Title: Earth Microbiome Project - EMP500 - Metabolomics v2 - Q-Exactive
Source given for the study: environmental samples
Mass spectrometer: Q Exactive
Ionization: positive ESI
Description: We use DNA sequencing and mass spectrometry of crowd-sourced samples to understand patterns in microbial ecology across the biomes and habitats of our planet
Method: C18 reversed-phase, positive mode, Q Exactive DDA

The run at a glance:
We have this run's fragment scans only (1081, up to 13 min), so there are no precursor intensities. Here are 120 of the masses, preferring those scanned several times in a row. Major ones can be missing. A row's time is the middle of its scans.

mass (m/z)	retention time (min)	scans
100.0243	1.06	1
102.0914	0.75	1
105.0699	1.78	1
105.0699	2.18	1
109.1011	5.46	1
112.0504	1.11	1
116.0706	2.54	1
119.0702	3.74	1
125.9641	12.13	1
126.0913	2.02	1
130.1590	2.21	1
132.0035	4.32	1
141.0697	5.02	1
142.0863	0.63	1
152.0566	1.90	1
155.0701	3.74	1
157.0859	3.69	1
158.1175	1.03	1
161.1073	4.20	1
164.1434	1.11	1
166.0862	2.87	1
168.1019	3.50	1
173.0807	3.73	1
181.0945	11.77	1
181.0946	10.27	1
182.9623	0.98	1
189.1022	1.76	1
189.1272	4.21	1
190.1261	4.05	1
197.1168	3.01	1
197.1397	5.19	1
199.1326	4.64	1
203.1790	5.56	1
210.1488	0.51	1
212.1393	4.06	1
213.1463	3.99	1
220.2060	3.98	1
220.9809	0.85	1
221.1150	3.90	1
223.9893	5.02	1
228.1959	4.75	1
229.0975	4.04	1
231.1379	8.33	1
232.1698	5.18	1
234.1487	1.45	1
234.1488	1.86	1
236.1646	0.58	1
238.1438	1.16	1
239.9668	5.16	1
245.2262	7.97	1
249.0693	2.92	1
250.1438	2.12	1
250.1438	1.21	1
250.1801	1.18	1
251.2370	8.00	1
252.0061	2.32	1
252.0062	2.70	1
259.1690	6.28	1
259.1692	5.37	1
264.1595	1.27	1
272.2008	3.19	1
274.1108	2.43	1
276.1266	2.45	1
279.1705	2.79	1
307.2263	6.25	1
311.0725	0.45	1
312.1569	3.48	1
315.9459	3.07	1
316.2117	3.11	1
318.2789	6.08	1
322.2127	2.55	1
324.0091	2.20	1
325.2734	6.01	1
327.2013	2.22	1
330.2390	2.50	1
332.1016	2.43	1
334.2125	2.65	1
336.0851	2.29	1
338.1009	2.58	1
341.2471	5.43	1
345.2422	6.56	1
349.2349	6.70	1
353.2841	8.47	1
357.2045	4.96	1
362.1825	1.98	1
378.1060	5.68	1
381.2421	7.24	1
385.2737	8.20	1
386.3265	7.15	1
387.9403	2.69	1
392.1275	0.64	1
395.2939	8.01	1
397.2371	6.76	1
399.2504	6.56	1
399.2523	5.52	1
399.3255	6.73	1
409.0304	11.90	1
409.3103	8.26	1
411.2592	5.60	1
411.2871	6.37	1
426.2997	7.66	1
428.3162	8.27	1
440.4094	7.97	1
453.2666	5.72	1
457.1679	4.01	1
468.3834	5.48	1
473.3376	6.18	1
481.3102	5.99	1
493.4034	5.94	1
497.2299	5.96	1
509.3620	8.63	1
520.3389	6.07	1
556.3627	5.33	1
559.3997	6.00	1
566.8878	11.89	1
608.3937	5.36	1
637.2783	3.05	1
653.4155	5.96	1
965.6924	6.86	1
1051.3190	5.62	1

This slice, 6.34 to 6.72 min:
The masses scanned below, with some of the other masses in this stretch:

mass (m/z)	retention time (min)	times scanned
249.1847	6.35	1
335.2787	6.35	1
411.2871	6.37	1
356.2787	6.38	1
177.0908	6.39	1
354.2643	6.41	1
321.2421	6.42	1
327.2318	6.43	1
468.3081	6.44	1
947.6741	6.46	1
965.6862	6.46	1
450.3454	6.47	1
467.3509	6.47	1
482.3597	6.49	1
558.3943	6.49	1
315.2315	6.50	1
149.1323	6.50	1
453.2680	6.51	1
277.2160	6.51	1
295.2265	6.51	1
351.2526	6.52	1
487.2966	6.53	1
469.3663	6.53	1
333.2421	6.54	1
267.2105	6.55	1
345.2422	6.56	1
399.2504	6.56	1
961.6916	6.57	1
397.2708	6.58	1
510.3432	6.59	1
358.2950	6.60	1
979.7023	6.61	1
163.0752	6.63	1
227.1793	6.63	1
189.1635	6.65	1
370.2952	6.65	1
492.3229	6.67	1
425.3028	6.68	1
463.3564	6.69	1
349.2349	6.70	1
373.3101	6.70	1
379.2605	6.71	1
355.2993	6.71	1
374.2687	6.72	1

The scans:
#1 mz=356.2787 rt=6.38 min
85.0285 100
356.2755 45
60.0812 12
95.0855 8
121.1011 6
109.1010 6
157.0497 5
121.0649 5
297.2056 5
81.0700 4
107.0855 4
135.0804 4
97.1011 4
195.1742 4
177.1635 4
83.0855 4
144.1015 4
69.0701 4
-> Lipid: CAR 13:1 (C20H37NO4, [M+H]+).
Peak formulas, by exact mass: m/z 356.2755 C20H38NO4+ (precursor); m/z 297.2056 C17H29O4+; m/z 157.0497 C7H9O4+; m/z 135.0804 C9H11O+; m/z 121.1011 C9H13+; m/z 121.0649 C8H9O+; m/z 109.1010 C8H13+; m/z 107.0855 C8H11+; m/z 95.0855 C7H11+; m/z 85.0285 C4H5O2+; m/z 81.0700 C6H9+; m/z 60.0812 C3H10N+

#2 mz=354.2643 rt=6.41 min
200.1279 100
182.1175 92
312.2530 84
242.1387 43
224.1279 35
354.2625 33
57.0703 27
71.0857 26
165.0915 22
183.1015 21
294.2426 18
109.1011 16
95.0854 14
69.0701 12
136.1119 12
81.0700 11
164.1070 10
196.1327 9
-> The ion is C20H36NO4+.
Peak formulas, by exact mass: m/z 354.2625 C20H36NO4+ (precursor); m/z 312.2530 C18H34NO3+; m/z 294.2426 C18H32NO2+; m/z 242.1387 C12H20NO4+; m/z 224.1279 C12H18NO3+; m/z 200.1279 C10H18NO3+; m/z 196.1327 C11H18NO2+; m/z 183.1015 C10H15O3+; m/z 182.1175 C10H16NO2+; m/z 165.0915 C10H13O2+; m/z 164.1070 C10H14NO+; m/z 136.1119 C9H14N+; m/z 109.1011 C8H13+; m/z 95.0854 C7H11+; m/z 81.0700 C6H9+; m/z 71.0857 C5H11+; m/z 69.0701 C5H9+; m/z 57.0703 C4H9+

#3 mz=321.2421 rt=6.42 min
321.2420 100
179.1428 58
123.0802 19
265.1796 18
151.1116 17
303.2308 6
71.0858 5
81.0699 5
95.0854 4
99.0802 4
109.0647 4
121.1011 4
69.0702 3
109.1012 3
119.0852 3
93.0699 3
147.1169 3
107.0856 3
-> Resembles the [M+H]+ spectrum of FA 18:3;O (m/z 295.2268); the precursor differs by +C2H2. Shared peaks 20, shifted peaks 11. Formula C20H32O3, [M+H]+. The formula is firmer than the structure.
Peak formulas, by exact mass: m/z 321.2420 C20H33O3+ (precursor); m/z 303.2308 C20H31O2+; m/z 179.1428 C12H19O+; m/z 151.1116 C10H15O+; m/z 147.1169 C11H15+; m/z 123.0802 C8H11O+; m/z 121.1011 C9H13+; m/z 119.0852 C9H11+; m/z 109.1012 C8H13+; m/z 109.0647 C7H9O+; m/z 107.0856 C8H11+; m/z 99.0802 C6H11O+; m/z 95.0854 C7H11+; m/z 93.0699 C7H9+; m/z 81.0699 C6H9+; m/z 71.0858 C5H11+; m/z 69.0702 C5H9+

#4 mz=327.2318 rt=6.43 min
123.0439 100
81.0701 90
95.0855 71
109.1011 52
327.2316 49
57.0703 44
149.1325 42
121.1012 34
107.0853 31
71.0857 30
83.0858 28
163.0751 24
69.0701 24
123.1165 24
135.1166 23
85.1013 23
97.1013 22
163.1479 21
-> The ion is C22H31O2+. Class: Prenol lipids.
Peak formulas, by exact mass: m/z 327.2316 C22H31O2+ (precursor); m/z 163.1479 C12H19+; m/z 163.0751 C10H11O2+; m/z 149.1325 C11H17+; m/z 135.1166 C10H15+; m/z 123.1165 C9H15+; m/z 123.0439 C7H7O2+; m/z 121.1012 C9H13+; m/z 109.1011 C8H13+; m/z 107.0853 C8H11+; m/z 97.1013 C7H13+; m/z 95.0855 C7H11+; m/z 85.1013 C6H13+; m/z 83.0858 C6H11+; m/z 81.0701 C6H9+; m/z 71.0857 C5H11+; m/z 69.0701 C5H9+; m/z 57.0703 C4H9+

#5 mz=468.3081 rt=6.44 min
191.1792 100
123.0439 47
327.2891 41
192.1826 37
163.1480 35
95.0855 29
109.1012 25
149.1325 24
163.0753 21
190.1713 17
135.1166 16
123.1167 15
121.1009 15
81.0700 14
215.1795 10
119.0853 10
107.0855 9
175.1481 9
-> [M+H]+ of LPE 17:0, C22H46NO7P (rule-based lipid annotation).
Peak formulas, by exact mass: m/z 327.2891 C20H39O3+; m/z 215.1795 C16H23+; m/z 191.1792 C14H23+; m/z 175.1481 C13H19+; m/z 163.1480 C12H19+; m/z 163.0753 C10H11O2+; m/z 149.1325 C11H17+; m/z 135.1166 C10H15+; m/z 123.1167 C9H15+; m/z 123.0439 C7H7O2+; m/z 121.1009 C9H13+; m/z 119.0853 C9H11+; m/z 109.1012 C8H13+; m/z 107.0855 C8H11+; m/z 95.0855 C7H11+; m/z 81.0700 C6H9+

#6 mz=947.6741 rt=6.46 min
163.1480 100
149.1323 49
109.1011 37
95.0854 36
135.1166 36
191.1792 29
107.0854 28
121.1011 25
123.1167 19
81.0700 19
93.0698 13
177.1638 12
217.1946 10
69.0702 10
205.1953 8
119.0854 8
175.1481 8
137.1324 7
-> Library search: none. No formula scored well. Low-mass fragments fit 163.1480 C12H19+, 149.1323 C11H17+, 137.1324 C10H17+, 135.1166 C10H15+, 123.1167 C9H15+, 121.1011 C9H13+, 119.0854 C9H11+, 109.1011 C8H13+, 107.0854 C8H11+, 95.0854 C7H11+, 93.0698 C7H9+, 81.0700 C6H9+, 69.0702 C5H9+.

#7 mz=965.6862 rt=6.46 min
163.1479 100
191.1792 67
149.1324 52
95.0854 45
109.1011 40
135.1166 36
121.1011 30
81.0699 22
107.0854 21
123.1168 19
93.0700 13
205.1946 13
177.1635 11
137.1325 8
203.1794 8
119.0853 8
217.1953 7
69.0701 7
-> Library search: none. No formula scored well. Low-mass fragments fit 163.1479 C12H19+, 149.1324 C11H17+, 137.1325 C10H17+, 135.1166 C10H15+, 123.1168 C9H15+, 121.1011 C9H13+, 119.0853 C9H11+, 109.1011 C8H13+, 107.0854 C8H11+, 95.0854 C7H11+, 93.0700 C7H9+, 81.0699 C6H9+, 69.0701 C5H9+.

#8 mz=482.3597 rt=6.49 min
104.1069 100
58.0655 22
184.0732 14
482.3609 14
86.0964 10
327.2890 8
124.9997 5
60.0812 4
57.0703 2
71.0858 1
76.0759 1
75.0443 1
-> C24H52NO6P, seen as [M+H]+: LPC O-16:0. Class: ether lysophosphatidylcholine.
Peak formulas, by exact mass: m/z 482.3609 C24H53NO6P+ (precursor); m/z 184.0732 C5H15NO4P+; m/z 124.9997 C2H6O4P+; m/z 104.1069 C5H14NO+; m/z 86.0964 C5H12N+; m/z 75.0443 C3H7O2+; m/z 71.0858 C5H11+; m/z 60.0812 C3H10N+; m/z 57.0703 C4H9+

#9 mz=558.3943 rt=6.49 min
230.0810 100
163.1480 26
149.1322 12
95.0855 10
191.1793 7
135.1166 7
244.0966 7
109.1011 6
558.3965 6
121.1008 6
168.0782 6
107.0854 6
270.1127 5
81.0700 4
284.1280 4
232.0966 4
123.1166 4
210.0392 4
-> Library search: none. Candidate ion formulas, none certain: C37H52NO3+ 0.75. Assuming C37H52NO3+: assigned ions: 284.1280 C17H18NO3+, 270.1127 C16H16NO3+, 244.0966 C14H14NO3+, 232.0966 C13H14NO3+, 230.0810 C13H12NO3+, 191.1793 C14H23+, 163.1480 C12H19+, 149.1322 C11H17+, 135.1166 C10H15+, 123.1166 C9H15+, 121.1008 C9H13+, 109.1011 C8H13+, 107.0854 C8H11+, 95.0855 C7H11+, 81.0700 C6H9+.

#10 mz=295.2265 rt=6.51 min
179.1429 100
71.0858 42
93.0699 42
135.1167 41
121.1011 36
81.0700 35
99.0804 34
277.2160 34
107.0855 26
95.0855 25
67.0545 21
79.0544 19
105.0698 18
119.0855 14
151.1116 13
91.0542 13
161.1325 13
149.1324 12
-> Lipid FA 18:3;O (C18H30O3, [M+H]+), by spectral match. Class: fatty acid.
Peak formulas, by exact mass: m/z 277.2160 C18H29O2+; m/z 179.1429 C12H19O+; m/z 161.1325 C12H17+; m/z 151.1116 C10H15O+; m/z 149.1324 C11H17+; m/z 135.1167 C10H15+; m/z 121.1011 C9H13+; m/z 119.0855 C9H11+; m/z 107.0855 C8H11+; m/z 105.0698 C8H9+; m/z 99.0804 C6H11O+; m/z 95.0855 C7H11+; m/z 93.0699 C7H9+; m/z 91.0542 C7H7+; m/z 81.0700 C6H9+; m/z 79.0544 C6H7+; m/z 71.0858 C5H11+; m/z 67.0545 C5H7+

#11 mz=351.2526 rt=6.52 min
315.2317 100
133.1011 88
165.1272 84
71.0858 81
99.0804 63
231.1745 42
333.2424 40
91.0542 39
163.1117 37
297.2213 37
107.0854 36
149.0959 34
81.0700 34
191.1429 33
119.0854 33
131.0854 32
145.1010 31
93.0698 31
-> The ion is C21H35O4+.
Peak formulas, by exact mass: m/z 333.2424 C21H33O3+; m/z 315.2317 C21H31O2+; m/z 297.2213 C21H29O+; m/z 231.1745 C16H23O+; m/z 191.1429 C13H19O+; m/z 165.1272 C11H17O+; m/z 163.1117 C11H15O+; m/z 149.0959 C10H13O+; m/z 145.1010 C11H13+; m/z 133.1011 C10H13+; m/z 131.0854 C10H11+; m/z 119.0854 C9H11+; m/z 107.0854 C8H11+; m/z 99.0804 C6H11O+; m/z 93.0698 C7H9+; m/z 91.0542 C7H7+; m/z 81.0700 C6H9+; m/z 71.0858 C5H11+

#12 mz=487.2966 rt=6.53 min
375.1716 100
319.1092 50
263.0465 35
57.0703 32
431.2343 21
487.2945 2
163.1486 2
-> [M+H]+ of C29H43O4P; best candidate, uncertain: CC(C)(C)c1cc2c(c(C(C)(C)C)c1)OP(=O)(O)Oc1c(cc(C(C)(C)C)cc1C(C)(C)C)C2. Class: Organic phosphoric acids and derivatives.
Candidates for C29H43O4P [M+H]+, with the chance of each: 54% CC(C)(C)c1cc2c(c(C(C)(C)C)c1)OP(=O)(O)Oc1c(cc(C(C)(C)C)cc1C(C)(C)C)C2; 4% CC(C)(C)c1ccc2c(C(C)(C)C)c1Cc1c(C(C)(C)C)ccc(c1C(C)(C)C)OP(=O)(O)O2; 4% COP1(=O)Oc2c(cc(C(C)(C)C)cc2C(C)(C)C)-c2cc(C(C)(C)C)cc(C(C)(C)C)c2O1; 4% CC(C)(C)c1cc2c(c(C(C)(C)C)c1)Cc1c(cc(C(C)(C)C)cc1C(C)(C)C)OP(=O)(O)O2; 34% not listed
Peak formulas, by exact mass: m/z 487.2945 C29H44O4P+ (precursor); m/z 431.2343 C25H36O4P+; m/z 375.1716 C21H28O4P+; m/z 319.1092 C17H20O4P+; m/z 263.0465 C13H12O4P+; m/z 57.0703 C4H9+

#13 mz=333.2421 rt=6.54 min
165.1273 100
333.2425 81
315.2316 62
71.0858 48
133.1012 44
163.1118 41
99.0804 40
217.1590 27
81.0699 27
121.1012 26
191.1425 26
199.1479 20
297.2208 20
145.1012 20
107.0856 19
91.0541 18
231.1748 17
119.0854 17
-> The ion is C21H33O3+.
Peak formulas, by exact mass: m/z 333.2425 C21H33O3+ (precursor); m/z 315.2316 C21H31O2+; m/z 297.2208 C21H29O+; m/z 231.1748 C16H23O+; m/z 217.1590 C15H21O+; m/z 199.1479 C15H19+; m/z 191.1425 C13H19O+; m/z 165.1273 C11H17O+; m/z 163.1118 C11H15O+; m/z 145.1012 C11H13+; m/z 133.1012 C10H13+; m/z 121.1012 C9H13+; m/z 119.0854 C9H11+; m/z 107.0856 C8H11+; m/z 99.0804 C6H11O+; m/z 91.0541 C7H7+; m/z 81.0699 C6H9+; m/z 71.0858 C5H11+

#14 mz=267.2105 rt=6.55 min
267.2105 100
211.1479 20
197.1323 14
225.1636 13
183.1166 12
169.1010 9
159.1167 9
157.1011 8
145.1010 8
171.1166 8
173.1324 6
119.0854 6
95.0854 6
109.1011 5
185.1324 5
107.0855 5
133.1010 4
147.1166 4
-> The ion is C20H27+.
Peak formulas, by exact mass: m/z 267.2105 C20H27+ (precursor); m/z 225.1636 C17H21+; m/z 211.1479 C16H19+; m/z 197.1323 C15H17+; m/z 185.1324 C14H17+; m/z 183.1166 C14H15+; m/z 173.1324 C13H17+; m/z 171.1166 C13H15+; m/z 169.1010 C13H13+; m/z 159.1167 C12H15+; m/z 157.1011 C12H13+; m/z 147.1166 C11H15+; m/z 145.1010 C11H13+; m/z 133.1010 C10H13+; m/z 119.0854 C9H11+; m/z 109.1011 C8H13+; m/z 107.0855 C8H11+; m/z 95.0854 C7H11+

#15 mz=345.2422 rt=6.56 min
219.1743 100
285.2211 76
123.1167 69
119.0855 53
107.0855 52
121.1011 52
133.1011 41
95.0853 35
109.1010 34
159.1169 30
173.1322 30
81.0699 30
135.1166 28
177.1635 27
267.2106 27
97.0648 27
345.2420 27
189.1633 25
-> The ion is C22H33O3+.
Peak formulas, by exact mass: m/z 345.2420 C22H33O3+ (precursor); m/z 285.2211 C20H29O+; m/z 267.2106 C20H27+; m/z 219.1743 C15H23O+; m/z 189.1633 C14H21+; m/z 177.1635 C13H21+; m/z 173.1322 C13H17+; m/z 159.1169 C12H15+; m/z 135.1166 C10H15+; m/z 133.1011 C10H13+; m/z 123.1167 C9H15+; m/z 121.1011 C9H13+; m/z 119.0855 C9H11+; m/z 109.1010 C8H13+; m/z 107.0855 C8H11+; m/z 97.0648 C6H9O+; m/z 95.0853 C7H11+; m/z 81.0699 C6H9+

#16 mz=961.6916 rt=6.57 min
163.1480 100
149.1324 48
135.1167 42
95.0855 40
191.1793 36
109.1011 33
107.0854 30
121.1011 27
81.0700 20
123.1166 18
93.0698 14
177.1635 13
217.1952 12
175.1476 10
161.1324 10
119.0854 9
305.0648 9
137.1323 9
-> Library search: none. No formula scored well. Low-mass fragments fit 163.1480 C12H19+, 161.1324 C12H17+, 149.1324 C11H17+, 137.1323 C10H17+, 135.1167 C10H15+, 123.1166 C9H15+, 121.1011 C9H13+, 119.0854 C9H11+, 109.1011 C8H13+, 107.0854 C8H11+, 95.0855 C7H11+, 93.0698 C7H9+, 81.0700 C6H9+.

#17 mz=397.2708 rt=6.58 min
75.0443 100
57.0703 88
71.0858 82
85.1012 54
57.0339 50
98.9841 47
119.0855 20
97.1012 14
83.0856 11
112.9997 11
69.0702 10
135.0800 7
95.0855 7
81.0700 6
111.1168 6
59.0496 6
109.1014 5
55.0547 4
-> Tentatively the lipid LPA O-16:0 (C19H41O6P, [M+H]+).
Peak formulas, by exact mass: m/z 135.0800 C9H11O+; m/z 119.0855 C9H11+; m/z 112.9997 CH6O4P+; m/z 111.1168 C8H15+; m/z 109.1014 C8H13+; m/z 98.9841 H4O4P+; m/z 97.1012 C7H13+; m/z 95.0855 C7H11+; m/z 85.1012 C6H13+; m/z 83.0856 C6H11+; m/z 81.0700 C6H9+; m/z 75.0443 C3H7O2+; m/z 71.0858 C5H11+; m/z 69.0702 C5H9+; m/z 59.0496 C3H7O+; m/z 57.0703 C4H9+; m/z 57.0339 C3H5O+; m/z 55.0547 C4H7+

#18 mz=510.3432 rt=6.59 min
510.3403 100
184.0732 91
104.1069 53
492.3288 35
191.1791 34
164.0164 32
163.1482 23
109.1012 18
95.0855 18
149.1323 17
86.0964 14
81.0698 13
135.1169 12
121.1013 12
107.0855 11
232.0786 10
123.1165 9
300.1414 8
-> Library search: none. No formula scored well. Low-mass fragments fit 163.1482 C12H19+, 149.1323 C11H17+, 135.1169 C10H15+, 123.1165 C9H15+, 121.1013 C9H13+, 109.1012 C8H13+, 107.0855 C8H11+, 104.1069 C5H14NO+, 95.0855 C7H11+, 86.0964 C5H12N+, 81.0698 C6H9+.

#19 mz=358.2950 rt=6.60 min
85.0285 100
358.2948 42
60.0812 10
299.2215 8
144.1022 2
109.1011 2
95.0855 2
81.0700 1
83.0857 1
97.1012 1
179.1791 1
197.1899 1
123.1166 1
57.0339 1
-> acylcarnitine; CAR 13:0; C20H39NO4; [M+H]+. The spectrum gives chain length, not branching or attachment site.
Peak formulas, by exact mass: m/z 358.2948 C20H40NO4+ (precursor); m/z 299.2215 C17H31O4+; m/z 85.0285 C4H5O2+; m/z 60.0812 C3H10N+

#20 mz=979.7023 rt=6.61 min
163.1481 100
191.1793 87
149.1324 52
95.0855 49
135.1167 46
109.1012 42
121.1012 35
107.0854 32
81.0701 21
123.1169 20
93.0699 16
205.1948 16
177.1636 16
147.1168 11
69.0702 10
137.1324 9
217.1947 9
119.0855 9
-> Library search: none. No formula scored well. Low-mass fragments fit 163.1481 C12H19+, 149.1324 C11H17+, 147.1168 C11H15+, 137.1324 C10H17+, 135.1167 C10H15+, 123.1169 C9H15+, 121.1012 C9H13+, 119.0855 C9H11+, 109.1012 C8H13+, 107.0854 C8H11+, 95.0855 C7H11+, 93.0699 C7H9+, 81.0701 C6H9+, 69.0702 C5H9+.

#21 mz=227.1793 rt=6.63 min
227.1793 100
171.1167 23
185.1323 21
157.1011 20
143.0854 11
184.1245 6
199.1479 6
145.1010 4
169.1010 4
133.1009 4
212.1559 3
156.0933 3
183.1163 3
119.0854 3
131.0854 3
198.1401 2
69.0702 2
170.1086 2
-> The ion is C17H23+.
Peak formulas, by exact mass: m/z 227.1793 C17H23+ (precursor); m/z 212.1559 C16H20+•; m/z 199.1479 C15H19+; m/z 185.1323 C14H17+; m/z 184.1245 C14H16+•; m/z 183.1163 C14H15+; m/z 171.1167 C13H15+; m/z 169.1010 C13H13+; m/z 157.1011 C12H13+; m/z 156.0933 C12H12+•; m/z 145.1010 C11H13+; m/z 143.0854 C11H11+; m/z 133.1009 C10H13+; m/z 131.0854 C10H11+; m/z 119.0854 C9H11+; m/z 69.0702 C5H9+

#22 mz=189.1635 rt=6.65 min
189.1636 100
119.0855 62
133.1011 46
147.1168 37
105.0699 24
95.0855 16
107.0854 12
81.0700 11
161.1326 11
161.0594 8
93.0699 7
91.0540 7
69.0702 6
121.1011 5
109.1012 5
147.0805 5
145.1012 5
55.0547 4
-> The ion is C14H21+.
Peak formulas, by exact mass: m/z 189.1636 C14H21+ (precursor); m/z 161.1326 C12H17+; m/z 147.1168 C11H15+; m/z 145.1012 C11H13+; m/z 133.1011 C10H13+; m/z 121.1011 C9H13+; m/z 119.0855 C9H11+; m/z 109.1012 C8H13+; m/z 107.0854 C8H11+; m/z 105.0699 C8H9+; m/z 95.0855 C7H11+; m/z 93.0699 C7H9+; m/z 91.0540 C7H7+; m/z 81.0700 C6H9+; m/z 69.0702 C5H9+; m/z 55.0547 C4H7+

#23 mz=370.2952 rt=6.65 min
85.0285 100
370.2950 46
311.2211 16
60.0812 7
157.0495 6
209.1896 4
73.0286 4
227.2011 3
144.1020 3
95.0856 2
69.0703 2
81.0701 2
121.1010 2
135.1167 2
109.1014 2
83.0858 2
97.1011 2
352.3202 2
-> Lipid: CAR 14:1 (C21H39NO4, [M+H]+).
Peak formulas, by exact mass: m/z 370.2950 C21H40NO4+ (precursor); m/z 311.2211 C18H31O4+; m/z 209.1896 C14H25O+; m/z 157.0495 C7H9O4+; m/z 85.0285 C4H5O2+; m/z 60.0812 C3H10N+

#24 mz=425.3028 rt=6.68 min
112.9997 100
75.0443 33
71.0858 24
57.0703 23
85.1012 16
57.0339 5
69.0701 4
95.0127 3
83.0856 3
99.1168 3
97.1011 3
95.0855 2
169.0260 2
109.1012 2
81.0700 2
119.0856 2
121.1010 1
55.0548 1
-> Likely formula C21H45O6P ([M+H]+, ion C21H46O6P+). Class: Glycerophospholipids.
Candidates for C21H45O6P [M+H]+, with the chance of each: 15% CCCCCCCCCCCCCCCCCOCC(O)COP(=O)(O)OC (in silico); 3% COP(=O)(O)OCC(O)COCCCCCCCCCCCCCCC(C)C (in silico); 3% CCCCCCCC(C)CCCCCCCCOCC(O)COP(=O)(O)OC (in silico); 79% not listed
Peak formulas, by exact mass: m/z 112.9997 CH6O4P+; m/z 85.1012 C6H13+; m/z 75.0443 C3H7O2+; m/z 71.0858 C5H11+; m/z 57.0703 C4H9+; m/z 57.0339 C3H5O+

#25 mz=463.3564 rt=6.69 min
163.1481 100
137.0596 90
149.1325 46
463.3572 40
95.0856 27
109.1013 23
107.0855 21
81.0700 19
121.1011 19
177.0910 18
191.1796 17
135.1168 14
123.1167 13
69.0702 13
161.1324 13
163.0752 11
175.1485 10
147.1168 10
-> Ion formula probably C32H47O2+.
Peak formulas, by exact mass: m/z 463.3572 C32H47O2+ (precursor); m/z 191.1796 C14H23+; m/z 177.0910 C11H13O2+; m/z 175.1485 C13H19+; m/z 163.1481 C12H19+; m/z 163.0752 C10H11O2+; m/z 161.1324 C12H17+; m/z 149.1325 C11H17+; m/z 147.1168 C11H15+; m/z 137.0596 C8H9O2+; m/z 135.1168 C10H15+; m/z 123.1167 C9H15+; m/z 121.1011 C9H13+; m/z 109.1013 C8H13+; m/z 107.0855 C8H11+; m/z 95.0856 C7H11+; m/z 81.0700 C6H9+; m/z 69.0702 C5H9+

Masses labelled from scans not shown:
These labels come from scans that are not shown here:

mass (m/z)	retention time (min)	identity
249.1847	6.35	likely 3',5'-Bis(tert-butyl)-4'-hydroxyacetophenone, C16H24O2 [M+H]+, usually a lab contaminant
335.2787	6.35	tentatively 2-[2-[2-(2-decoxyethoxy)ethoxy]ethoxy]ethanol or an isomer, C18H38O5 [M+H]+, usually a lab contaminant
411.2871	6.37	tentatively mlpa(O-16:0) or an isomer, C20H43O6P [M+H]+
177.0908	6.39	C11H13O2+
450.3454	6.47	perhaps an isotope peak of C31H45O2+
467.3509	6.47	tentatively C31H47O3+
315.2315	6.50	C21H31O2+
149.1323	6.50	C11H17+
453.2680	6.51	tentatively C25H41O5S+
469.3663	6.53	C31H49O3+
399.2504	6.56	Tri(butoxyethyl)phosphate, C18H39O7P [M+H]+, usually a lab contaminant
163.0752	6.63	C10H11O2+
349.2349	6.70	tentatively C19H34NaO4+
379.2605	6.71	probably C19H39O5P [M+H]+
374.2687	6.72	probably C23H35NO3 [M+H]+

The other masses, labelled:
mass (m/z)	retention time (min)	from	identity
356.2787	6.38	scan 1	CAR 13:1, C20H37NO4 [M+H]+
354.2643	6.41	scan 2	C20H36NO4+
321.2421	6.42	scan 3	probably C20H32O3 [M+H]+
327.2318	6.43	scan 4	C22H31O2+
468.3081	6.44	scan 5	LPE 17:0, C22H46NO7P [M+H]+
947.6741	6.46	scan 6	unknown
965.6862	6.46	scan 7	unknown
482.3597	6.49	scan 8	putatively LPC O-16:0, C24H52NO6P [M+H]+
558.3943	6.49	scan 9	unknown
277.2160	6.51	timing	probably [M+H-H2O]+ of the molecule that gives 295.2265 (putatively FA 18:3;O)
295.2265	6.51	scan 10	putatively FA 18:3;O, C18H30O3 [M+H]+
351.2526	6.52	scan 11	C21H35O4+
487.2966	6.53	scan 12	tentatively CC(C)(C)c1cc2c(c(C(C)(C)C)c1)OP(=O)(O)Oc1c(cc(C(C)(C)C)cc1C(C)(C)C)C2, C29H43O4P [M+H]+, usually a lab contaminant
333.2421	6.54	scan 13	C21H33O3+
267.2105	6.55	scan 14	C20H27+
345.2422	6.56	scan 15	C22H33O3+
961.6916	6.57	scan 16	unknown
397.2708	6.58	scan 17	tentatively LPA O-16:0, C19H41O6P [M+H]+
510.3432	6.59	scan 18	unknown
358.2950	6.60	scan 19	CAR 13:0, C20H39NO4 [M+H]+
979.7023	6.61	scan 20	unknown
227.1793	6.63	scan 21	C17H23+
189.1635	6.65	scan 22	C14H21+
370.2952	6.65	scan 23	CAR 14:1, C21H39NO4 [M+H]+
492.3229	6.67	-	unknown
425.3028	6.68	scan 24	probably C21H45O6P [M+H]+
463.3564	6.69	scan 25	tentatively C32H47O2+
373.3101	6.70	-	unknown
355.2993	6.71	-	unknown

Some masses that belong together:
- At 6.51 min, 2 masses probably come from one molecule, putatively FA 18:3;O (C18H30O3): 295.2265 [M+H]+ and 277.2160 [M+H-H2O]+.